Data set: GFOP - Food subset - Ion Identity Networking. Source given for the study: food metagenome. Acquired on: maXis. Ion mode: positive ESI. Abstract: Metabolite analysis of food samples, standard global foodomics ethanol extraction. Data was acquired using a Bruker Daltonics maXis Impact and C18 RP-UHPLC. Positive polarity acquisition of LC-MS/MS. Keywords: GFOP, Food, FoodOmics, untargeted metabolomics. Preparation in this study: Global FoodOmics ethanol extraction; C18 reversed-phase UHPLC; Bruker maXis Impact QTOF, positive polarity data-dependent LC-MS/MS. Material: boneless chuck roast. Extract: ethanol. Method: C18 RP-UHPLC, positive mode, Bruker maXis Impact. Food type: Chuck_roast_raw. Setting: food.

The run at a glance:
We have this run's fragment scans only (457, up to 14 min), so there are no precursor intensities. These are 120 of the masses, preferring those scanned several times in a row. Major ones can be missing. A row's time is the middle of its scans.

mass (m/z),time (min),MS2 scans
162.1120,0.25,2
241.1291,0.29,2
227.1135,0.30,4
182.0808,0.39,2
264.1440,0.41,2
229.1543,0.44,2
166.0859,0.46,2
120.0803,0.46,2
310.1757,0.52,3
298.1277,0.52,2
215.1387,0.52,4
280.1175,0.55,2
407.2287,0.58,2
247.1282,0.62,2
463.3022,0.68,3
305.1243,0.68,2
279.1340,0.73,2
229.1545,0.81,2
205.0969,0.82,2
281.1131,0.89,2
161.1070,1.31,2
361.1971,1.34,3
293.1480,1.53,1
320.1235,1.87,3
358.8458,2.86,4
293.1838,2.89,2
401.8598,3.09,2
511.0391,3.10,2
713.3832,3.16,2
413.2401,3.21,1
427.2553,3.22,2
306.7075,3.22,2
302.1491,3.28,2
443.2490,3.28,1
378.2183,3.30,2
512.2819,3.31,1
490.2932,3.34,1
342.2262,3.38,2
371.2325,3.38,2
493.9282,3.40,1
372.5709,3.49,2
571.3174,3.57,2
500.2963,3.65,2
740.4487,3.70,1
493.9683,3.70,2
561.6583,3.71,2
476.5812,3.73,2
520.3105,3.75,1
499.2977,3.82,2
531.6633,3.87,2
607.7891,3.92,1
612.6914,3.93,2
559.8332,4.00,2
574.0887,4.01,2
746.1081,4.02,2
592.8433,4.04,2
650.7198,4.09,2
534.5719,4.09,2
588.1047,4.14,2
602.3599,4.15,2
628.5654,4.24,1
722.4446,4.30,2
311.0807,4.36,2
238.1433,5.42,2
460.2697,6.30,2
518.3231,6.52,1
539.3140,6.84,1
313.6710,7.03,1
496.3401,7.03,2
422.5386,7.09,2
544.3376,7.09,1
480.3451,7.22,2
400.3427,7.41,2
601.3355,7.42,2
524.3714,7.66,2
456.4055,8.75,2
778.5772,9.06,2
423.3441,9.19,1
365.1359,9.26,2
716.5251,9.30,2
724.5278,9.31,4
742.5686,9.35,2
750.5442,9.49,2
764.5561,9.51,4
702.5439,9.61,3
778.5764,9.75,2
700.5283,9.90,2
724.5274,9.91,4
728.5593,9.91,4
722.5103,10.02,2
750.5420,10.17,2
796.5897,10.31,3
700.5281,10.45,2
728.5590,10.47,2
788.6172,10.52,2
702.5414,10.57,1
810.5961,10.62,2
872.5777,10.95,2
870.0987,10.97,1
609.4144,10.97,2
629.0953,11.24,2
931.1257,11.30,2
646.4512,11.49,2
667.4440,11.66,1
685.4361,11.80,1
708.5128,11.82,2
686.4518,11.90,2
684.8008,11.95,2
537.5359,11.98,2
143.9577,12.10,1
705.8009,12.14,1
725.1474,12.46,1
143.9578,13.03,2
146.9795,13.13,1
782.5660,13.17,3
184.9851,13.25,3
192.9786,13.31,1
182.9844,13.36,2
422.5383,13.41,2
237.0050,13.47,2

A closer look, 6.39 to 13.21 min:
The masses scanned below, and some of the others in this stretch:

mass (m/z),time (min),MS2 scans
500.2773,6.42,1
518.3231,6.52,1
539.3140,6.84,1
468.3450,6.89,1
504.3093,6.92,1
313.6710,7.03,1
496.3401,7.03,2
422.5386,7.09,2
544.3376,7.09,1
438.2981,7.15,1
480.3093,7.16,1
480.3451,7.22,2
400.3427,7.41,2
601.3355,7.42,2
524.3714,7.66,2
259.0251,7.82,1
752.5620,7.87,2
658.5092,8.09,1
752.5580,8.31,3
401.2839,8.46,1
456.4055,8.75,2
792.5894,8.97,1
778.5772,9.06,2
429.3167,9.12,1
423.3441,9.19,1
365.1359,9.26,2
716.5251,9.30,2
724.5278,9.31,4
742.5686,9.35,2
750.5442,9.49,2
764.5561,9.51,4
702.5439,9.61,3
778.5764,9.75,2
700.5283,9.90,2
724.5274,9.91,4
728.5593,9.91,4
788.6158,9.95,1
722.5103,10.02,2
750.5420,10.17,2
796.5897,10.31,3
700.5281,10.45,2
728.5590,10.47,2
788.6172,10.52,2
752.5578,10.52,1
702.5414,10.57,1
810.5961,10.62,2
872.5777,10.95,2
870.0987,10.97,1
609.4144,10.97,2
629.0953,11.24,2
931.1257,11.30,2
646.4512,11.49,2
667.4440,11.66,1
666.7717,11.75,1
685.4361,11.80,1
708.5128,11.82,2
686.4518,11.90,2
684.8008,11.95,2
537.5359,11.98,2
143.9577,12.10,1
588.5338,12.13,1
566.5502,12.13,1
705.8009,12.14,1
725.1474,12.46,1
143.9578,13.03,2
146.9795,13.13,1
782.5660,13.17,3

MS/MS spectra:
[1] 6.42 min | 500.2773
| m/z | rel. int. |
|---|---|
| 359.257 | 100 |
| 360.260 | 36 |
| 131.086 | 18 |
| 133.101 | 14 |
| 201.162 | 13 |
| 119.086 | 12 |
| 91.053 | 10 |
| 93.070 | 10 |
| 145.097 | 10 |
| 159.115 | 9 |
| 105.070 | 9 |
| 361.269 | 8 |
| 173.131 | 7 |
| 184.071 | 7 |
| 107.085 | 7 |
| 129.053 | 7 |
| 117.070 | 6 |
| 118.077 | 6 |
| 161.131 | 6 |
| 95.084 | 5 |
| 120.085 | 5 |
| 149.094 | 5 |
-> Ion formula C25H43NO7P+; adduct and structure open. Confidence 1.00. Likely class: Glycerophospholipids.
Peak formulas, by exact mass: 359.257 C23H35O3+ loss of C2H8NO4P; 201.162 C15H21+; 184.071 C5H15NO4P+; 173.131 C13H17+; 161.131 C12H17+; 133.101 C10H13+; 129.053 C6H9O3+; 119.086 C9H11+; 117.070 C9H9+; 107.085 C8H11+; 105.070 C8H9+; 95.084 C7H11+; 93.070 C7H9+; 91.053 C7H7+

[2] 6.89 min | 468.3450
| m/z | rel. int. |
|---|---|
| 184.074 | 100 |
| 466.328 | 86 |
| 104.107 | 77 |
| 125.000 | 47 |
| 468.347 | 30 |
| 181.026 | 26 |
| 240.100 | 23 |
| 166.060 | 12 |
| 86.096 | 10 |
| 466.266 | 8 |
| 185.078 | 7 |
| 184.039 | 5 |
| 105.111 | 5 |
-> A weak lead: LPC O-15:0, C23H50NO6P, [M+H]+. Confidence 0.61.
Peak formulas, by exact mass: 468.347 precursor; 184.074 C5H15NO4P+; 181.026 C5H10O5P+; 125.000 C2H6O4P+; 104.107 C5H14NO+; 86.096 C5H12N+

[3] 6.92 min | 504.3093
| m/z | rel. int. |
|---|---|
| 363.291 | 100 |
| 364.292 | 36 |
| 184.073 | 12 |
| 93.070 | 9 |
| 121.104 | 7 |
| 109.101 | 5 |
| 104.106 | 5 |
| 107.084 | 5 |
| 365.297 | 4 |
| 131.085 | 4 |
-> Ion formula C25H47NO7P+; adduct and structure open. Confidence 1.00.
Peak formulas, by exact mass: 363.291 C23H39O3+ loss of C2H8NO4P; 184.073 C5H15NO4P+; 131.085 C10H11+; 109.101 C8H13+; 107.084 C8H11+; 104.106 C5H14NO+; 93.070 C7H9+

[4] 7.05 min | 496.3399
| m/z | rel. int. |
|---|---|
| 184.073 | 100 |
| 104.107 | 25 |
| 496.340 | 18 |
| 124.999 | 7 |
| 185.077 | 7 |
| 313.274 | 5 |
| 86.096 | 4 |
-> Lipid: LPC 16:0 (C24H50NO7P, [M+H]+).
Peak formulas, by exact mass: 496.340 precursor; 313.274 C19H37O3+ loss of C5H14NO4P; 184.073 C5H15NO4P+; 124.999 C2H6O4P+; 104.107 C5H14NO+; 86.096 C5H12N+

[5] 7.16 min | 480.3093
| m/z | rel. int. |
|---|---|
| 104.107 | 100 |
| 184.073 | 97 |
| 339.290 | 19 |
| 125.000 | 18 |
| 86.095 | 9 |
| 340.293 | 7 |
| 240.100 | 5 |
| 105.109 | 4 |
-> Ion formula C23H47NO7P+; adduct and structure open. Confidence 1.00.
Peak formulas, by exact mass: 339.290 C21H39O3+ loss of C2H8NO4P; 184.073 C5H15NO4P+; 125.000 C2H6O4P+; 104.107 C5H14NO+; 86.095 C5H12N+

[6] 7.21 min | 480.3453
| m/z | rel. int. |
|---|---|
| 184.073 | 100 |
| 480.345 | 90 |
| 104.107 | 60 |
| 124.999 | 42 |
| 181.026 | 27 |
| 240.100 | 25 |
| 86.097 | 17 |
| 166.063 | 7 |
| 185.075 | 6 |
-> Ion formula C24H51NO6P+; adduct and structure open. Confidence 1.00. Likely class: Glycerophospholipids.
Peak formulas, by exact mass: 480.345 precursor; 184.073 C5H15NO4P+; 181.026 C5H10O5P+; 166.063 C5H13NO3P+; 124.999 C2H6O4P+; 104.107 C5H14NO+; 86.097 C5H12N+

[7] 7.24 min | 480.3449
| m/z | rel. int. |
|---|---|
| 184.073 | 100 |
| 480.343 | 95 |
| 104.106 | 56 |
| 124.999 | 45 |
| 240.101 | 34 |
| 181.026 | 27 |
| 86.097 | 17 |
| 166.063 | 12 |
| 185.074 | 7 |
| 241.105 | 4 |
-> Ion C24H51NO6P+, likely [M+H]+ of C24H50NO6P; structure open. Confidence 0.99. Likely class: Glycerophospholipids.
Peak formulas, by exact mass: 480.343 precursor; 184.073 C5H15NO4P+; 181.026 C5H10O5P+; 166.063 C5H13NO3P+; 124.999 C2H6O4P+; 104.106 C5H14NO+; 86.097 C5H12N+

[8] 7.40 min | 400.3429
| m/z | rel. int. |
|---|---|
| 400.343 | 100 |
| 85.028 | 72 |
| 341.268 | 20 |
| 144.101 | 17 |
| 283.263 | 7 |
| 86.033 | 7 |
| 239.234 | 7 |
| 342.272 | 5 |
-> CAR 16:0, C23H45NO4, [M+H]+; acylcarnitine by its class-specific fragments.
Peak formulas, by exact mass: 400.343 precursor; 341.268 C20H37O4+ loss of C3H9N; 283.263 C18H35O2+ loss of C5H11NO2; 144.101 C7H14NO2+; 85.028 C4H5O2+

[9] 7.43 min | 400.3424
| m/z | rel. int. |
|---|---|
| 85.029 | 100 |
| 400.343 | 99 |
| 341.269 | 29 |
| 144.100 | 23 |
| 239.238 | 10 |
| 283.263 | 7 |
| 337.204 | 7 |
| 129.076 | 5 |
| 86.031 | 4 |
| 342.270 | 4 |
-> [M+H]+ of CAR 16:0, C23H45NO4 (rule-based lipid annotation).
Peak formulas, by exact mass: 400.343 precursor; 341.269 C20H37O4+ loss of C3H9N; 283.263 C18H35O2+ loss of C5H11NO2; 144.100 C7H14NO2+; 85.029 C4H5O2+

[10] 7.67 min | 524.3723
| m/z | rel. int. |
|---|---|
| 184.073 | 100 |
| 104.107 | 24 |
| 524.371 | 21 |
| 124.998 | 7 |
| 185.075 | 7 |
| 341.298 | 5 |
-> lysophosphatidylcholine; LPC 18:0; C26H54NO7P; [M+H]+.
Peak formulas, by exact mass: 524.371 precursor; 184.073 C5H15NO4P+; 104.107 C5H14NO+

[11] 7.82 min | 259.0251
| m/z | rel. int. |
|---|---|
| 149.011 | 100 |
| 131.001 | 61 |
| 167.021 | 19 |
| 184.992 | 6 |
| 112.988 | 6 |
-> Likely metal adduct ion. Confidence 0.82.

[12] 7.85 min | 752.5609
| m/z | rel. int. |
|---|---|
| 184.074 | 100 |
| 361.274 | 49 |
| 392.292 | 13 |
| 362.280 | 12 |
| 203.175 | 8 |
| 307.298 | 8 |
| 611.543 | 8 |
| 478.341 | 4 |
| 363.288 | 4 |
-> Ion formula C43H79NO7P+; adduct and structure open. Confidence 0.95. Likely class: Glycerophospholipids.
Peak formulas, by exact mass: 478.341 C28H49NO3P+; 363.288 C23H39O3+; 361.274 C23H37O3+; 307.298 C21H39O+; 184.074 C5H15NO4P+

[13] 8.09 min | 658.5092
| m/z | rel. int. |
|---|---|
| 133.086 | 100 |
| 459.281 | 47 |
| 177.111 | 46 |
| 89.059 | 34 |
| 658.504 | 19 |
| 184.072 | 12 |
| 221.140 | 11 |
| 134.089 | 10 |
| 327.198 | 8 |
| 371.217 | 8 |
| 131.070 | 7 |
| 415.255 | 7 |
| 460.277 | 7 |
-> Ion C33H72NO11+, likely [M+NH4]+ of C33H68O11; structure open. Confidence 0.91. Likely class: Organooxygen compounds.
Peak formulas, by exact mass: 658.504 precursor; 460.277 C19H42NO11+ loss of C14H30; 459.281 C20H43O11+ loss of C13H29N; 415.255 C18H39O10+; 221.140 C13H19NO2+•; 177.111 C8H17O4+; 133.086 C6H13O3+; 131.070 C6H11O3+; 89.059 C4H9O2+
Ranked candidates for C33H68O11 [M+NH4]+: CCCCCCCCCCCC(C)OCCOCCOCCOCCOCCOCCOCCOCCOCCOCCO 13%; C13-Alcohol-10-ethoxylate, CCCCCCCCCCCCCOCCOCCOCCOCCOCCOCCOCCOCCOCCOCCO 11%; other 76%

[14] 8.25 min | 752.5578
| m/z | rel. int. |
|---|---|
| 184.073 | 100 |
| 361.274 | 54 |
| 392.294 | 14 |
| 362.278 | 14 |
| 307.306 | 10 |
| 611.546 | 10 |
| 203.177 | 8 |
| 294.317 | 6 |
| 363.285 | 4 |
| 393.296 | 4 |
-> Ion formula C43H79NO7P+; adduct and structure open. Confidence 0.98. Likely class: Glycerophospholipids.
Peak formulas, by exact mass: 361.274 C23H37O3+; 294.317 C20H40N+; 184.073 C5H15NO4P+

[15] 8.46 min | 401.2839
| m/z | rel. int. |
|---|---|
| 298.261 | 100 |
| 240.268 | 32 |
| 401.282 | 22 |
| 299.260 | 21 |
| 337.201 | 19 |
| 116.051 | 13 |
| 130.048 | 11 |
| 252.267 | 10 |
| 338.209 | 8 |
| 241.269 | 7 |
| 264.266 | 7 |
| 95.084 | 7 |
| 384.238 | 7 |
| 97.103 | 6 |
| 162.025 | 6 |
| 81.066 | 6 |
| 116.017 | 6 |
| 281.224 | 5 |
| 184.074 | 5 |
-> Ion C21H41N2O3S+, likely [M+H]+ of C21H40N2O3S; structure open. Confidence 0.80. Likely class: Carboxylic acids and derivatives.
Peak formulas, by exact mass: 401.282 precursor; 299.260 C21H33N+•; 252.267 C17H34N+ loss of C4H7NO3S; 240.268 C16H34N+ loss of C5H7NO3S; 116.051 C5H10NS+; 116.017 C4H6NOS+; 95.084 C7H11+
Ranked candidates for C21H40N2O3S [M+H]+: CCCCCCCCCCCCCCCC1NC(C(=O)NCC(=O)O)CS1 (in silico) 18%; other 82%

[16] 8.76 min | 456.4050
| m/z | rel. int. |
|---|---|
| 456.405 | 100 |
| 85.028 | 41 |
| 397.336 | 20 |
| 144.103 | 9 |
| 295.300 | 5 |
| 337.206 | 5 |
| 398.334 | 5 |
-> Ion formula C27H54NO4+; adduct and structure open. Confidence 0.99. Likely class: Fatty Acyls.
Peak formulas, by exact mass: 456.405 precursor; 295.300 C20H39O+ loss of C7H15NO3; 144.103 C7H14NO2+; 85.028 C4H5O2+

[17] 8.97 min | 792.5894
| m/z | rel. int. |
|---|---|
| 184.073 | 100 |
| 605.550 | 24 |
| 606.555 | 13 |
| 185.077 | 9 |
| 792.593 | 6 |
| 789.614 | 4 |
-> Level 3: PC O-38:6 | C46H82NO7P | [M+H]+.
Peak formulas, by exact mass: 792.593 precursor; 605.550 C39H73O4+ loss of C7H10NO3P; 184.073 C5H15NO4P+

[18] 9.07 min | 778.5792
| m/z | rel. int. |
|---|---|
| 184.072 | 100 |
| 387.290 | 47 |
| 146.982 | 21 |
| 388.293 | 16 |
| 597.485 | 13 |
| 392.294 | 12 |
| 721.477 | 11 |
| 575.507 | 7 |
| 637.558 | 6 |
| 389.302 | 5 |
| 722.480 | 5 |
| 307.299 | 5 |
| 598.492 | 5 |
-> Ion formula C45H81NO7P+; adduct and structure open. Confidence 0.98. Likely class: Glycerophospholipids.
Peak formulas, by exact mass: 637.558 C43H73O3+ loss of C2H8NO4P; 389.302 C25H41O3+; 387.290 C25H39O3+; 307.299 C21H39O+; 184.072 C5H15NO4P+

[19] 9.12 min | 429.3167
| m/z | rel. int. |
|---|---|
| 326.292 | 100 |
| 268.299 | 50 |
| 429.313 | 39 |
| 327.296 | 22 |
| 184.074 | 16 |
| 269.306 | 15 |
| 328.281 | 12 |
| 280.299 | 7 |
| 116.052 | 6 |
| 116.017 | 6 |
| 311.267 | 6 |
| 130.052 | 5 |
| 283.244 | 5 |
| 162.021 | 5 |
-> Ion C23H45N2O3S+, likely [M+H]+ of C23H44N2O3S; structure open. Confidence 0.75. Likely class: Carboxylic acids and derivatives.
Peak formulas, by exact mass: 429.313 precursor; 328.281 C19H38NO3+ loss of C4H7NS; 311.267 C18H35N2O2+ loss of C5H10OS; 283.244 C18H35S+ loss of C5H10N2O3; 280.299 C19H38N+ loss of C4H7NO3S; 268.299 C18H38N+ loss of C5H7NO3S; 116.052 C5H10NS+; 116.017 C4H6NOS+
Ranked candidates for C23H44N2O3S [M+H]+: CCCCCCCCCCCCCCCCCC1NC(C(=O)NCC(=O)O)CS1 (in silico) 10%; CCCCCCCCC=CCCCCCCCCNC(CS)C(=O)NCC(=O)O (in silico) 7%; other 83%

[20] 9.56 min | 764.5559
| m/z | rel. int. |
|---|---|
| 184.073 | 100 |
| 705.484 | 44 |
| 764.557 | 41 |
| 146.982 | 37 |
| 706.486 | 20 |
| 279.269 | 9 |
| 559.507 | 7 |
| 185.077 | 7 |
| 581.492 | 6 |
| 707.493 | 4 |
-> Ion formula probably C42H80NNaO7P+. Confidence 0.64.
Peak formulas, by exact mass: 764.557 precursor; 707.493 C39H73NaO7P+ loss of C3H7N; 705.484 C39H71NaO7P+ loss of C3H9N; 279.269 C19H35O+; 146.982 C2H5NaO4P+

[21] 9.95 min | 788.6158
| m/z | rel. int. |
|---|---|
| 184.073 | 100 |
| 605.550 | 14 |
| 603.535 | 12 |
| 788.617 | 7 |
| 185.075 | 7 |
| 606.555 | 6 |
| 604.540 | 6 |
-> PC 36:1, C44H86NO8P, [M+H]+; phosphatidylcholine by its class-specific fragments.
Peak formulas, by exact mass: 788.617 precursor; 605.550 C39H73O4+ loss of C5H14NO4P; 603.535 C39H71O4+; 184.073 C5H15NO4P+

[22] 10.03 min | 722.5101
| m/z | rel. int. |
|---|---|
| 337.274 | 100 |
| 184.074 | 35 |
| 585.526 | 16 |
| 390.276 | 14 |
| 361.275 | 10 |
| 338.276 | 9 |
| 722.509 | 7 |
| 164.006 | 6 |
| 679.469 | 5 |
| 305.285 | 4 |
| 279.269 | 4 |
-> Ion C39H74NNaO7P+, likely [M+Na]+ of C39H74NO7P; structure open. Confidence 0.79. Likely class: Glycerophospholipids.
Peak formulas, by exact mass: 722.509 precursor; 679.469 C37H69NaO7P+ loss of C2H5N; 337.274 C21H37O3+; 305.285 C21H37O+; 279.269 C19H35O+

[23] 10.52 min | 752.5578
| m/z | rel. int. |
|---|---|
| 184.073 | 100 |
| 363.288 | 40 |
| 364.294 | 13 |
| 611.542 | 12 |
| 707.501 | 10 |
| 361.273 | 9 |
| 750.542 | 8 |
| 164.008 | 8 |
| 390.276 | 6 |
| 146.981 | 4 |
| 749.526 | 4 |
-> Ion formula probably C43H79NO7P+. Confidence 0.89. Likely class: Glycerophospholipids.
Peak formulas, by exact mass: 707.501 C41H72O7P+ loss of C2H7N; 611.542 C41H71O3+ loss of C2H8NO4P; 363.288 C23H39O3+; 361.273 C23H37O3+; 184.073 C5H15NO4P+

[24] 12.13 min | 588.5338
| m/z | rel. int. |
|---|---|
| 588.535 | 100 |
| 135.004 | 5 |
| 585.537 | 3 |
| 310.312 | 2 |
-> Ion formula C36H71NNaO3+; adduct and structure open. Another ion of the same compound would help confirm this.

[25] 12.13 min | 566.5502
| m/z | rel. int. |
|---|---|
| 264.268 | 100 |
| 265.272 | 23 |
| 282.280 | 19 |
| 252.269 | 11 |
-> Level 3: Cer 18:1;O2/18:0 | C36H71NO3 | [M+H]+.
Peak formulas, by exact mass: 282.280 C18H36NO+; 264.268 C18H34N+; 252.269 C17H34N+

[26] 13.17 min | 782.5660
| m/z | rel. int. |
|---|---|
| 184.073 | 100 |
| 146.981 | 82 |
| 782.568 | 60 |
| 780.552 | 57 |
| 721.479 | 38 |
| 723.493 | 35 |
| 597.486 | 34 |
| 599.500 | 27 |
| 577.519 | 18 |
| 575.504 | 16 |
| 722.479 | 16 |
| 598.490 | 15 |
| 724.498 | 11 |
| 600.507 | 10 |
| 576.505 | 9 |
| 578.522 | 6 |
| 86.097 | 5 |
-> Ion formula probably C42H82NNaO8P+. Confidence 0.86. Likely class: Glycerophospholipids.
Peak formulas, by exact mass: 782.568 precursor; 723.493 C39H73NaO8P+ loss of C3H9N; 577.519 C37H69O4+; 146.981 C2H5NaO4P+; 86.097 C5H12N+

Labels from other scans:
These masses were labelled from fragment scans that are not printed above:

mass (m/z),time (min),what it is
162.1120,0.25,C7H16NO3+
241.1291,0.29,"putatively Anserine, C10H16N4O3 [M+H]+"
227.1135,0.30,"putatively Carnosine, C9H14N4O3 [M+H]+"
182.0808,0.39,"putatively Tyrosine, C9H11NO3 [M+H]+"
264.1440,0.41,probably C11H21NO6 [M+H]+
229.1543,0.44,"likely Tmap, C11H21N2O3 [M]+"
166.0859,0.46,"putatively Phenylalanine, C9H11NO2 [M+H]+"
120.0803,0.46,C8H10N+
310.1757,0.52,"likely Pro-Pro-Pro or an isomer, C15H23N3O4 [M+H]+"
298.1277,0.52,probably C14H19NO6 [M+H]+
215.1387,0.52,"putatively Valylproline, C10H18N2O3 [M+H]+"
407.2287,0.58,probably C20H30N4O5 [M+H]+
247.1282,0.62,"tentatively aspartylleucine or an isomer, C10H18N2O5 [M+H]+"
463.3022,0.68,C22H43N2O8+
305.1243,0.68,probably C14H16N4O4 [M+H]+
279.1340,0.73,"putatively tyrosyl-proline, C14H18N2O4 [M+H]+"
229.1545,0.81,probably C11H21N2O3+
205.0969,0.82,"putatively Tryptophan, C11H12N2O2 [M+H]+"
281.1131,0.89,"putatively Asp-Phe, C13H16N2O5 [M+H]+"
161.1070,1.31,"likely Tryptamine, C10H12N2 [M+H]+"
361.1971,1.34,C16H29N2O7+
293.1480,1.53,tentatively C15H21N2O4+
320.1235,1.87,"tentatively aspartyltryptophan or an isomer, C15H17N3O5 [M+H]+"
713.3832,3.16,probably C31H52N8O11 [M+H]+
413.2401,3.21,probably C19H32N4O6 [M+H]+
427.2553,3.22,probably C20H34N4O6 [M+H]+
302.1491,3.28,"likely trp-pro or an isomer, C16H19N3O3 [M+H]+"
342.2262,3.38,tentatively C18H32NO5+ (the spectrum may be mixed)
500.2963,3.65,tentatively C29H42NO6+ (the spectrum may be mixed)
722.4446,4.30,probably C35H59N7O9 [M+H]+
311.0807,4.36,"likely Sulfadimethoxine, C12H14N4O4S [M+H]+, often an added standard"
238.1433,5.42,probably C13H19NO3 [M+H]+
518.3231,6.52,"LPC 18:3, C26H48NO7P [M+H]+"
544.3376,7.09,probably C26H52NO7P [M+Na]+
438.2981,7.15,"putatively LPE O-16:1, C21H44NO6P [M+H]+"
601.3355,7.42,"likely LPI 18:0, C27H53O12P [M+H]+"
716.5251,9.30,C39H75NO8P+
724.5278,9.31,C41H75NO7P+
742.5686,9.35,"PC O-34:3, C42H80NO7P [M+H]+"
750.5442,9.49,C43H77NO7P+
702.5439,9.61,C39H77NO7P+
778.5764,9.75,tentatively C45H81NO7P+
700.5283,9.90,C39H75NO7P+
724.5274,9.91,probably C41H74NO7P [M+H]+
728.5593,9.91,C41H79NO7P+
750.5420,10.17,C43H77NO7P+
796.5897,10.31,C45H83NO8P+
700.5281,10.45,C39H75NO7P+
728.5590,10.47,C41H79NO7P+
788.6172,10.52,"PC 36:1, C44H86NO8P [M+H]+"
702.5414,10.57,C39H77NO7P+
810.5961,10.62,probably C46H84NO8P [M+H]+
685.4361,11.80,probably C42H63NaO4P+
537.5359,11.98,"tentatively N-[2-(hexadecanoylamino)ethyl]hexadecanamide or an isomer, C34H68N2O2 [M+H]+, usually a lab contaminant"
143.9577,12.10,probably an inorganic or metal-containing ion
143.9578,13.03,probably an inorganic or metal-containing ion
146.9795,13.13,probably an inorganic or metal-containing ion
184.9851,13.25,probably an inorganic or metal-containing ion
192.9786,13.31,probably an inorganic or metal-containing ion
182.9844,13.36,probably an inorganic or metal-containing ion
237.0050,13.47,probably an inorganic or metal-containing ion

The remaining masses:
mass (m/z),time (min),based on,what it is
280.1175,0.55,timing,probably [M+H-H2O]+ of the molecule that gives 298.1277 (C14H19NO6)
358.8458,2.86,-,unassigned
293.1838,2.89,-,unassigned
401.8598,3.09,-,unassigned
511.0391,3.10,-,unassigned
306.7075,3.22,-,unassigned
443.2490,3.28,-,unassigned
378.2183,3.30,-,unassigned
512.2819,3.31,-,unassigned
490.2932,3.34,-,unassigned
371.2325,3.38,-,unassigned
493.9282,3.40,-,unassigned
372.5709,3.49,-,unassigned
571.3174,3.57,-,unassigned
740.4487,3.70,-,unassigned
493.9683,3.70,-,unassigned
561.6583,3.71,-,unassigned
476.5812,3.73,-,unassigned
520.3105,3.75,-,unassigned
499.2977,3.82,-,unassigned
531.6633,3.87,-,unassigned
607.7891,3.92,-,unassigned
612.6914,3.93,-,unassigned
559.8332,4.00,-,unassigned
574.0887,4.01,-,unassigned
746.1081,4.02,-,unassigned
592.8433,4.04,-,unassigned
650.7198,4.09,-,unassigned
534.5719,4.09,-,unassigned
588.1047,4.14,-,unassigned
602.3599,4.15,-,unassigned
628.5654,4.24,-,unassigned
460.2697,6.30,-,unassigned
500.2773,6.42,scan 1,C25H43NO7P+
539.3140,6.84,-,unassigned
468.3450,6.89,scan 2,"tentatively LPC O-15:0, C23H50NO6P [M+H]+"
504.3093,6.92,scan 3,C25H47NO7P+
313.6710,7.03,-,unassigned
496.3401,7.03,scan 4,"LPC 16:0, C24H50NO7P [M+H]+"
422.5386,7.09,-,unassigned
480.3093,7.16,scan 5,C23H47NO7P+
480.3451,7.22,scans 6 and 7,probably C24H50NO6P [M+H]+
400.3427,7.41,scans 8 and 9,"CAR 16:0, C23H45NO4 [M+H]+"
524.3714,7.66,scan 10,"LPC 18:0, C26H54NO7P [M+H]+"
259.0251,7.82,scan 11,probably a metal adduct ion
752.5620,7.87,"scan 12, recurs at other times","C43H79NO7P+ (perhaps background, or a peak's tail)"
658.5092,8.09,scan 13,probably C33H68O11 [M+NH4]+
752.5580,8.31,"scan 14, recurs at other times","C43H79NO7P+ (perhaps background, or a peak's tail)"
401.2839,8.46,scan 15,probably C21H40N2O3S [M+H]+
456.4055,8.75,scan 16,C27H54NO4+
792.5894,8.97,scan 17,"PC O-38:6, C46H82NO7P [M+H]+"
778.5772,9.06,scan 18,C45H81NO7P+
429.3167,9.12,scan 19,probably C23H44N2O3S [M+H]+
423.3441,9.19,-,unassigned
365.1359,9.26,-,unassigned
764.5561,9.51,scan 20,tentatively C42H80NNaO7P+
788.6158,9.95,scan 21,"PC 36:1, C44H86NO8P [M+H]+"
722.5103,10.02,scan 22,probably C39H74NO7P [M+Na]+
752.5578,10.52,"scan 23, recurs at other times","tentatively C43H79NO7P+ (perhaps background, or a peak's tail)"
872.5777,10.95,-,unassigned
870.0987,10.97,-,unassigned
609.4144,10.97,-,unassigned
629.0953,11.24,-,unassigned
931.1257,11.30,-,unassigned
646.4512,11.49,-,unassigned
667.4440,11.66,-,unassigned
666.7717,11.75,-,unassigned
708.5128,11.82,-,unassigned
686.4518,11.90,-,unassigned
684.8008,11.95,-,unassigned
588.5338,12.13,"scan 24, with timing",probably [M+Na]+ of the molecule that gives 566.5502 (Cer 18:1;O2/18:0)
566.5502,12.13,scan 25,"Cer 18:1;O2/18:0, C36H71NO3 [M+H]+"
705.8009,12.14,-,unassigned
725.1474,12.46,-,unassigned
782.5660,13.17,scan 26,tentatively C42H82NNaO8P+
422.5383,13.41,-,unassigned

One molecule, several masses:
- At 0.52 min, 2 masses probably come from one molecule, C14H19NO6: 298.1277 [M+H]+ and 280.1175 [M+H-H2O]+.
- At 12.13 min, 2 masses probably come from one molecule, Cer 18:1;O2/18:0 (C36H71NO3): 566.5502 [M+H]+ and 588.5338 [M+Na]+.